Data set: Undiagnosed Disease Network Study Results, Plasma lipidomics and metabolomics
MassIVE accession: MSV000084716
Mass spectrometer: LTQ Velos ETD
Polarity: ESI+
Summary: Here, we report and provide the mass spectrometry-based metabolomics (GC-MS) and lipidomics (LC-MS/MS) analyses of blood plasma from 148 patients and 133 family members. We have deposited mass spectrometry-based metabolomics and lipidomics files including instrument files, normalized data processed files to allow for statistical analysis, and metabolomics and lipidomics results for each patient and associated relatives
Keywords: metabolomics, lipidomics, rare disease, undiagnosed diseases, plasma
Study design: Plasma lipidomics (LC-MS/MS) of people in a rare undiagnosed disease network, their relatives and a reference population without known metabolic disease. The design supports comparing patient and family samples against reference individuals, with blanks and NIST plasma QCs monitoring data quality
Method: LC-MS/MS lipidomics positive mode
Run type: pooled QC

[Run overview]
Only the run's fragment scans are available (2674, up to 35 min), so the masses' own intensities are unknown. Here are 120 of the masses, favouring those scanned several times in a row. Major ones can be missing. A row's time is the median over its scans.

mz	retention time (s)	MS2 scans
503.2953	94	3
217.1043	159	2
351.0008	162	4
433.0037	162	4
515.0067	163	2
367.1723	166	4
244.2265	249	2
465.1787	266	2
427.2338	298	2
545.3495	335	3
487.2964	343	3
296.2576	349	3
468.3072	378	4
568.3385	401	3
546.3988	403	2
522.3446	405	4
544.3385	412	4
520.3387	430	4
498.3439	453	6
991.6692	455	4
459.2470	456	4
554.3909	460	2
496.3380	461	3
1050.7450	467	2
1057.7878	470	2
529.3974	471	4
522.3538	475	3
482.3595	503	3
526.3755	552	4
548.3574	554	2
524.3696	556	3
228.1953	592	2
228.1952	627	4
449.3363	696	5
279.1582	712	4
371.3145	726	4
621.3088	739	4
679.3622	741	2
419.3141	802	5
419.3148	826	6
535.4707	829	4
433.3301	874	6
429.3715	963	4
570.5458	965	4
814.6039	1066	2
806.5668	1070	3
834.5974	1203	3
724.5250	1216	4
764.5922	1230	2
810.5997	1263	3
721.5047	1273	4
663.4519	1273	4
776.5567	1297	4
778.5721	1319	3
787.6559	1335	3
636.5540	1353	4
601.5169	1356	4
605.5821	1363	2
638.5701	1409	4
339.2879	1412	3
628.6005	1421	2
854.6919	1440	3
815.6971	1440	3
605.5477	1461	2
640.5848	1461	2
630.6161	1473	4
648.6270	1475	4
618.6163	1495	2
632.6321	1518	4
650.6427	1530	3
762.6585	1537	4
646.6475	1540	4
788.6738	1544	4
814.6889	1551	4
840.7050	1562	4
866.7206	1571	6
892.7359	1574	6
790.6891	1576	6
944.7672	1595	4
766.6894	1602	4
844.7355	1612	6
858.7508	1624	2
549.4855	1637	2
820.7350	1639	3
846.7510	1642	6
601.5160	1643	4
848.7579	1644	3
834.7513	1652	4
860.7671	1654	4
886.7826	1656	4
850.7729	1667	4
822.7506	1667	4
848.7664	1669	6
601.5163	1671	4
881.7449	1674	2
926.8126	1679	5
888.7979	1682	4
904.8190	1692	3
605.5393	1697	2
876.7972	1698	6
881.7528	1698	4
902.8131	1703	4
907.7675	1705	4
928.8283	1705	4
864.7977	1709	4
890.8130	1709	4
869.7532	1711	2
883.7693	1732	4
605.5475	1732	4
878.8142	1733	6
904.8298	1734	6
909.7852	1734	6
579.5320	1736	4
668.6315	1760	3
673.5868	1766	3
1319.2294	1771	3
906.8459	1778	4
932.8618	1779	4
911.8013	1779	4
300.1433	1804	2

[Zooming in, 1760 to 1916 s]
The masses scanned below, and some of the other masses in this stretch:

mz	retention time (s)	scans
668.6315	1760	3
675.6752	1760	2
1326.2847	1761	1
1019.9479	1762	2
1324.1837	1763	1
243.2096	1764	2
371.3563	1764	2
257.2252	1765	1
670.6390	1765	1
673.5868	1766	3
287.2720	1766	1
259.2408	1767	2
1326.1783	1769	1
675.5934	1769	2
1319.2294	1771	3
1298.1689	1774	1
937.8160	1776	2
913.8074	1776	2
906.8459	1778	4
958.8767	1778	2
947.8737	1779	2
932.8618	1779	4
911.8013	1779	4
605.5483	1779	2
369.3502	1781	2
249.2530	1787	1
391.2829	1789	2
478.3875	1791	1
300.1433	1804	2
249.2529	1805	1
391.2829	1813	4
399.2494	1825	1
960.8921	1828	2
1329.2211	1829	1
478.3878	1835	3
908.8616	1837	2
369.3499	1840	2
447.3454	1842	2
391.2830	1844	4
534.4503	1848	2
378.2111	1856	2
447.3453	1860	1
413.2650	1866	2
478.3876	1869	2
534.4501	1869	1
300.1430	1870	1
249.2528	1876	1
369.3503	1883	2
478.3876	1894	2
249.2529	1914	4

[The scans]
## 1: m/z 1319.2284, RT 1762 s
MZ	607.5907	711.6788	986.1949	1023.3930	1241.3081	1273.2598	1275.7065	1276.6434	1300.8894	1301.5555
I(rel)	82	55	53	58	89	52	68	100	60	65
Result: Ion formula probably C90H160NO4+. This ion alone may not settle the call. Much of the strong signal is not assigned to this ion.

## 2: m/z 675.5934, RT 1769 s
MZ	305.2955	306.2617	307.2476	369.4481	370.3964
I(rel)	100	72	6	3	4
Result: Ion formula probably C45H78NaO2+. What was isolated is the M+2 isotope of that ion.

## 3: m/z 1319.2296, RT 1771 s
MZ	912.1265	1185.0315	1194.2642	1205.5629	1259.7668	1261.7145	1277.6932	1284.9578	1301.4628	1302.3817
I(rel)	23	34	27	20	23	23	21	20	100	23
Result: Ion formula probably C90H160NO4+. This ion alone may not settle the call.

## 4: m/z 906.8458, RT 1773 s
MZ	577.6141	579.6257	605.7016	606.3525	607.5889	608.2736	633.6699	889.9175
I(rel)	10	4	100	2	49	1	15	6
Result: Ion formula probably C57H112NO6+. This scan alone may not settle the call.

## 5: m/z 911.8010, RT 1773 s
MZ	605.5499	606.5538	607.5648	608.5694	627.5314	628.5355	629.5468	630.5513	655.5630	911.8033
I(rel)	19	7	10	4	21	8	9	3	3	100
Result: C57H108NaO6+; most likely C57H108O6 as [M+Na]+. No structure assigned. Estimated probability 0.87.
Peak assignments: 911.8033 C57H108NaO6+ (precursor); 655.5630 C41H76NaO4+; 627.5314 C39H72NaO4+; 607.5648 C39H75O4+; 605.5499 C39H73O4+

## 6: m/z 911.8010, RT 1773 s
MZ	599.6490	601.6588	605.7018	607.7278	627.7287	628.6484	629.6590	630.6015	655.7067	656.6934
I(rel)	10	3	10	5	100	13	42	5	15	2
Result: Composition C57H108NaO6+; not identified further. This scan alone may not settle the call.

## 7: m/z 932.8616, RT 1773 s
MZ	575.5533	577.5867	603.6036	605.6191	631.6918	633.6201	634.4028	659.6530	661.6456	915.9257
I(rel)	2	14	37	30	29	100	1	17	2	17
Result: Ion formula probably C59H114NO6+. This scan alone may not settle the call.

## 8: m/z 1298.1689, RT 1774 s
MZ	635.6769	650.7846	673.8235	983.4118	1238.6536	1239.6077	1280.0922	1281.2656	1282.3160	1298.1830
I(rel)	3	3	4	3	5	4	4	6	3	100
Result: Ion formula probably C90H153O4+. This ion alone may not settle the call.

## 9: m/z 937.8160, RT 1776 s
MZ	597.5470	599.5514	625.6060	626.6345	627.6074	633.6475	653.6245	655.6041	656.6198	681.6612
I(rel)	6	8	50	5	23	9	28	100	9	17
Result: Composition C59H110NaO6+; not identified further. This scan alone may not settle the call.

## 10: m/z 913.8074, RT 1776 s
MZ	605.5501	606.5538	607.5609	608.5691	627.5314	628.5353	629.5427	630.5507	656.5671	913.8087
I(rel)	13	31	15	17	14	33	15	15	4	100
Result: Ion formula probably C57H108NaO6+. What was isolated is the M+2 isotope of that ion.

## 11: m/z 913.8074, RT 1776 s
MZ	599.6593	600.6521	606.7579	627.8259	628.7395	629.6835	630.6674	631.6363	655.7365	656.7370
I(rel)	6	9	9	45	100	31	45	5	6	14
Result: Composition C57H108NaO6+; not identified further. What was isolated is the M+2 isotope of that ion.

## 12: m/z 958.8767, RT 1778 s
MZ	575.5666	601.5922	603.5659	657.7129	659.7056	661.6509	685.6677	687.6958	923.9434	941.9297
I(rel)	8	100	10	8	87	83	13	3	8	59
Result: Ion formula probably C61H116NO6+.
Peak assignments: 685.6677 C43H89O5+; 659.7056 C46H91O+; 601.5922 C41H77O2+

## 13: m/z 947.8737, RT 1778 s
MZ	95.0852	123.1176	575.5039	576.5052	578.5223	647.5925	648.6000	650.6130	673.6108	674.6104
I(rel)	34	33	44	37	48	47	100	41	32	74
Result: Ion formula probably C59H115N2O6+. This ion alone may not settle the call.

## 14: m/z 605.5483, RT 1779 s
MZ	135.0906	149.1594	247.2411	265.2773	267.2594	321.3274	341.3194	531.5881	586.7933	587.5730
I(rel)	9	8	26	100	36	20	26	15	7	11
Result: Ion formula probably C39H73O4+.

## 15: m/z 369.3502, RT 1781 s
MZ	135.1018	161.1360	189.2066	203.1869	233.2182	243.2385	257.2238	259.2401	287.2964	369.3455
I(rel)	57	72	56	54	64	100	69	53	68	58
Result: By mass alone: 135.1018 C6H15O3+.

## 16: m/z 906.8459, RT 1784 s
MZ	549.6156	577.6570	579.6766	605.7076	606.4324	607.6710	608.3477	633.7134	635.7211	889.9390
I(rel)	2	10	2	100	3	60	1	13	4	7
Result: Comes out with scan 5, and the two masses fit one molecule, C57H108O6, as [M+Na]+ there and [M+NH4]+ here. So this ion is probably C57H112NO6+.

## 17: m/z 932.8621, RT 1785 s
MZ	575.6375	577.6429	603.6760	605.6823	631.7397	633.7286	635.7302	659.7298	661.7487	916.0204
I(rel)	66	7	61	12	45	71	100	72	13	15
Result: Ion formula probably C59H114NO6+.

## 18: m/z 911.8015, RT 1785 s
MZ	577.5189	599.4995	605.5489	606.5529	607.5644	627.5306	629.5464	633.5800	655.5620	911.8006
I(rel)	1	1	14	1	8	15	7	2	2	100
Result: C57H108NaO6+; most likely C57H108O6 as [M+Na]+. No structure assigned. Estimated probability 0.87. Class: Glycerolipids.
Peak assignments: 911.8006 C57H108NaO6+ (precursor); 655.5620 C41H76NaO4+; 627.5306 C39H72NaO4+; 599.4995 C37H68NaO4+; 577.5189 C37H69O4+

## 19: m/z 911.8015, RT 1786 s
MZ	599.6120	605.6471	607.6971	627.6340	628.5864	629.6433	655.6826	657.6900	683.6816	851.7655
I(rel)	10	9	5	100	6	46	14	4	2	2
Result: Composition C57H108NaO6+; not identified further. This scan alone may not settle the call.

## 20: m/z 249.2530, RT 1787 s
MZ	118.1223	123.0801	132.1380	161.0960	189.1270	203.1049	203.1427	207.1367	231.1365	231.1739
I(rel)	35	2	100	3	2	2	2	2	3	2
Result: By mass alone: 132.1380 C7H18NO+, 118.1223 C6H16NO+.

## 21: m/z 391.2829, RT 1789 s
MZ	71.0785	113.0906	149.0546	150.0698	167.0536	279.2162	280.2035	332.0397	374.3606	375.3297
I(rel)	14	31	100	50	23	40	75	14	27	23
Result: Ion formula probably C24H39O4+. Much of the strong signal is not assigned to this ion.

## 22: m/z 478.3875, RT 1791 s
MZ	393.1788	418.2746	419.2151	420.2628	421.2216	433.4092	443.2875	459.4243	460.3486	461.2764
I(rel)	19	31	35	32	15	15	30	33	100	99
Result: Ion formula probably C29H52NO4+. This scan alone may not settle the call.

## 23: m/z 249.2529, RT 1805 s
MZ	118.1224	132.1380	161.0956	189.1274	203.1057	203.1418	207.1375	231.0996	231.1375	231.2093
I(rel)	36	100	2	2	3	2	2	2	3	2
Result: By mass alone: 132.1380 C7H18NO+, 118.1224 C6H16NO+.

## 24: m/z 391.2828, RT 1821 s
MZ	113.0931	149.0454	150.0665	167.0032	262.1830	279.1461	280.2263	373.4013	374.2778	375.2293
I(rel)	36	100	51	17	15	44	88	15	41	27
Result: Composition C24H39O4+; not identified further. This scan alone may not settle the call. Much of the strong signal is not assigned to this ion.

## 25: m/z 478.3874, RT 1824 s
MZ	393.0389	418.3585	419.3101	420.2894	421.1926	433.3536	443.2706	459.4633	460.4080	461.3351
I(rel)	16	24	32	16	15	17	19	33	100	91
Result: Composition C29H52NO4+; not identified further. This scan alone may not settle the call.

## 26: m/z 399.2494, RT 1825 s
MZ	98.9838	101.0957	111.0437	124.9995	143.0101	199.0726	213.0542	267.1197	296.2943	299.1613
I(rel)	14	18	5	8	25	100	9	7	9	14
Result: [M+H]+ of C18H39O7P; best candidate, uncertain: Tri(butoxyethyl)phosphate, CCCCOCCOP(=O)(OCCOCCCC)OCCOCCCC. Estimated probability 0.54. Class: Organic phosphoric acids and derivatives.
Ranked candidates for C18H39O7P [M+H]+: 0.54 Tri(butoxyethyl)phosphate, CCCCOCCOP(=O)(OCCOCCCC)OCCOCCCC; 0.46 other
Peak assignments: 299.1613 C12H28O6P+ (C6H12O lost); 199.0726 C6H16O5P+; 143.0101 C2H8O5P+; 124.9995 C2H6O4P+; 111.0437 C6H7O2+; 101.0957 C6H13O+; 98.9838 H4O4P+

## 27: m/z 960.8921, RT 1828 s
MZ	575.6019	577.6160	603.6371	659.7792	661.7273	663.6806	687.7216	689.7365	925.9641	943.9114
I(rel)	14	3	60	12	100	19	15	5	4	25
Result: Ion formula probably C61H118NO6+. This scan alone may not settle the call.

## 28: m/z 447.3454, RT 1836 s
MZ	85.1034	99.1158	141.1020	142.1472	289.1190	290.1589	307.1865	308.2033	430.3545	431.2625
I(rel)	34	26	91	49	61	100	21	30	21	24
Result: Ion formula probably C28H47O4+. Much of the strong signal is not assigned to this ion.

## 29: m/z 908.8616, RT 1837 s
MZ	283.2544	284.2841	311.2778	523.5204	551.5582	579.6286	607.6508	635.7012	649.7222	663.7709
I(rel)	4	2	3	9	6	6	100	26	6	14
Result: Ion formula probably C57H114NO6+.

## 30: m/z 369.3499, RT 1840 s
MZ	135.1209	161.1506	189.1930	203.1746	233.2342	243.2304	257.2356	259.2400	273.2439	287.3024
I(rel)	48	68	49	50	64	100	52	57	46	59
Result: Ion formula probably C27H45+. This scan alone may not settle the call. Much of the strong signal is not assigned to this ion.

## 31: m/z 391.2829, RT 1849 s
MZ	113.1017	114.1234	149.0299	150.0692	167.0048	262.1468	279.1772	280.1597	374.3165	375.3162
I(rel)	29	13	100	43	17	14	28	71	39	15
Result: Ion formula probably C24H39O4+. This scan alone may not settle the call. Much of the strong signal is not assigned to this ion.

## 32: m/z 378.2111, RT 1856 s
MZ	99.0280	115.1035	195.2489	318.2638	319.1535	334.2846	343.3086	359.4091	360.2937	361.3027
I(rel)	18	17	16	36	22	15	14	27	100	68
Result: Ion formula probably C17H32NO8+. This scan alone may not settle the call.

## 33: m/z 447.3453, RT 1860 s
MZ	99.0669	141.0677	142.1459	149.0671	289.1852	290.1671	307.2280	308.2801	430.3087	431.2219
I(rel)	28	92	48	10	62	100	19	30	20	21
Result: Ion formula probably C28H47O4+. Much of the strong signal is not assigned to this ion.

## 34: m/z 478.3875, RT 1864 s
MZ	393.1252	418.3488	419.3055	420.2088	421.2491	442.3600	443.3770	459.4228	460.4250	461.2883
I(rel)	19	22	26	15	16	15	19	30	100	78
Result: Ion formula probably C29H52NO4+. This scan alone may not settle the call.

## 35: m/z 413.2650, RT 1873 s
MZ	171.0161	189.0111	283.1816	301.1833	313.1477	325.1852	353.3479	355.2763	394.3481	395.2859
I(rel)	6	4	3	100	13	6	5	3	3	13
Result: Ion formula probably C24H38NaO4+. This scan alone may not settle the call.

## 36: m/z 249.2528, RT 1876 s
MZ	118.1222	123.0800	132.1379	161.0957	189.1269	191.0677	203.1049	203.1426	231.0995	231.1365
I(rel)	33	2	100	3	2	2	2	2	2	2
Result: By mass alone: 132.1379 C7H18NO+, 118.1222 C6H16NO+.

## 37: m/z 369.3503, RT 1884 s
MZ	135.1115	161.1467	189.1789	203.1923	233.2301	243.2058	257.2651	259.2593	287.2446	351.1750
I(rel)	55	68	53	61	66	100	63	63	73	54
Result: Ion formula probably C27H45+. This scan alone may not settle the call. Much of the strong signal is not assigned to this ion.

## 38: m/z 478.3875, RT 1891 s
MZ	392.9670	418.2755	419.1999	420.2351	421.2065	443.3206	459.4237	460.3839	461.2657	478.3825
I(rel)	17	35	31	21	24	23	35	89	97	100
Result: Ion formula probably C29H52NO4+. This scan alone may not settle the call.

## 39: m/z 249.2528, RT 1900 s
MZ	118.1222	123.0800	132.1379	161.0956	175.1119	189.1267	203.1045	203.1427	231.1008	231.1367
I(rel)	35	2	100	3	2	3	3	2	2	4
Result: By mass alone: 132.1379 C7H18NO+, 118.1222 C6H16NO+.

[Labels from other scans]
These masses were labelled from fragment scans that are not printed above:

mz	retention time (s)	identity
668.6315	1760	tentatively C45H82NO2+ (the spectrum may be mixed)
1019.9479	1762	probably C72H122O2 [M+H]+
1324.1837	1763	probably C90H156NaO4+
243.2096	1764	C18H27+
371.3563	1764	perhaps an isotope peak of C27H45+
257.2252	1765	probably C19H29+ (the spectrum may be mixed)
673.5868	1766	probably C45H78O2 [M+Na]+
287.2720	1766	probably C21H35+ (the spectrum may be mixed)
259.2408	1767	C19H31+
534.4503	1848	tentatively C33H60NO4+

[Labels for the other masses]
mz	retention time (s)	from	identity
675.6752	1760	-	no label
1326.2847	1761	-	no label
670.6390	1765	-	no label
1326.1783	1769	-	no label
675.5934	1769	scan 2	perhaps an isotope peak of C45H78NaO2+
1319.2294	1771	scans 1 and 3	tentatively C90H160NO4+ (the spectrum may be mixed)
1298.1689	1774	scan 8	tentatively C90H153O4+
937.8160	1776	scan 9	probably C59H110NaO6+
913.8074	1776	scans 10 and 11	perhaps an isotope peak of C57H108NaO6+
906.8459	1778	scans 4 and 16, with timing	probably [M+NH4]+ of the molecule that gives 911.8013 (C57H108O6)
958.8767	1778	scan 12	tentatively C61H116NO6+
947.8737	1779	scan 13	tentatively C59H115N2O6+
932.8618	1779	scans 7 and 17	tentatively C59H114NO6+
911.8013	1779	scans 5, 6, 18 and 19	probably C57H108O6 [M+Na]+
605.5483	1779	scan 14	tentatively C39H73O4+
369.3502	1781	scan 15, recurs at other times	no label (perhaps background, or a peak's tail)
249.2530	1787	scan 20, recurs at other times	no label (perhaps background, or a peak's tail)
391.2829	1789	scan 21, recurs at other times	tentatively C24H39O4+ (the spectrum may be mixed) (perhaps background, or a peak's tail)
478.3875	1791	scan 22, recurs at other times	tentatively C29H52NO4+ (perhaps background, or a peak's tail)
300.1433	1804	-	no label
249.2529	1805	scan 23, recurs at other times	no label (perhaps background, or a peak's tail)
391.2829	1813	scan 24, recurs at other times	probably C24H39O4+ (the spectrum may be mixed) (perhaps background, or a peak's tail)
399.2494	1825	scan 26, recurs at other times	tentatively Tri(butoxyethyl)phosphate, C18H39O7P [M+H]+, usually a lab contaminant (perhaps background, or a peak's tail)
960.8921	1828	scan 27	tentatively C61H118NO6+
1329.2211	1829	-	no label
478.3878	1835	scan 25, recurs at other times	probably C29H52NO4+ (perhaps background, or a peak's tail)
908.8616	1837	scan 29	tentatively C57H114NO6+
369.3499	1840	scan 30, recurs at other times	tentatively C27H45+ (the spectrum may be mixed) (perhaps background, or a peak's tail)
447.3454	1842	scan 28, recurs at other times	tentatively C28H47O4+ (the spectrum may be mixed) (perhaps background, or a peak's tail)
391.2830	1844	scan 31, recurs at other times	tentatively C24H39O4+ (the spectrum may be mixed) (perhaps background, or a peak's tail)
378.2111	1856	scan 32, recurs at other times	tentatively C17H32NO8+ (perhaps background, or a peak's tail)
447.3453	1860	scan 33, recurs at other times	tentatively C28H47O4+ (the spectrum may be mixed) (perhaps background, or a peak's tail)
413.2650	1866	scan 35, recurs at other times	tentatively C24H38NaO4+ (perhaps background, or a peak's tail)
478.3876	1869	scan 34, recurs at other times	tentatively C29H52NO4+ (perhaps background, or a peak's tail)
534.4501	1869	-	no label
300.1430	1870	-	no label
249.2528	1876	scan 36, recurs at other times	no label (perhaps background, or a peak's tail)
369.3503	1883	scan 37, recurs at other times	tentatively C27H45+ (the spectrum may be mixed) (perhaps background, or a peak's tail)
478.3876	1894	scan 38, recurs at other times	tentatively C29H52NO4+ (perhaps background, or a peak's tail)
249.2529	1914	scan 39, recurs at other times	no label (perhaps background, or a peak's tail)

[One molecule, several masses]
- At 1779 s, 2 masses probably come from one molecule, C57H108O6: 911.8013 [M+Na]+ and 906.8459 [M+NH4]+.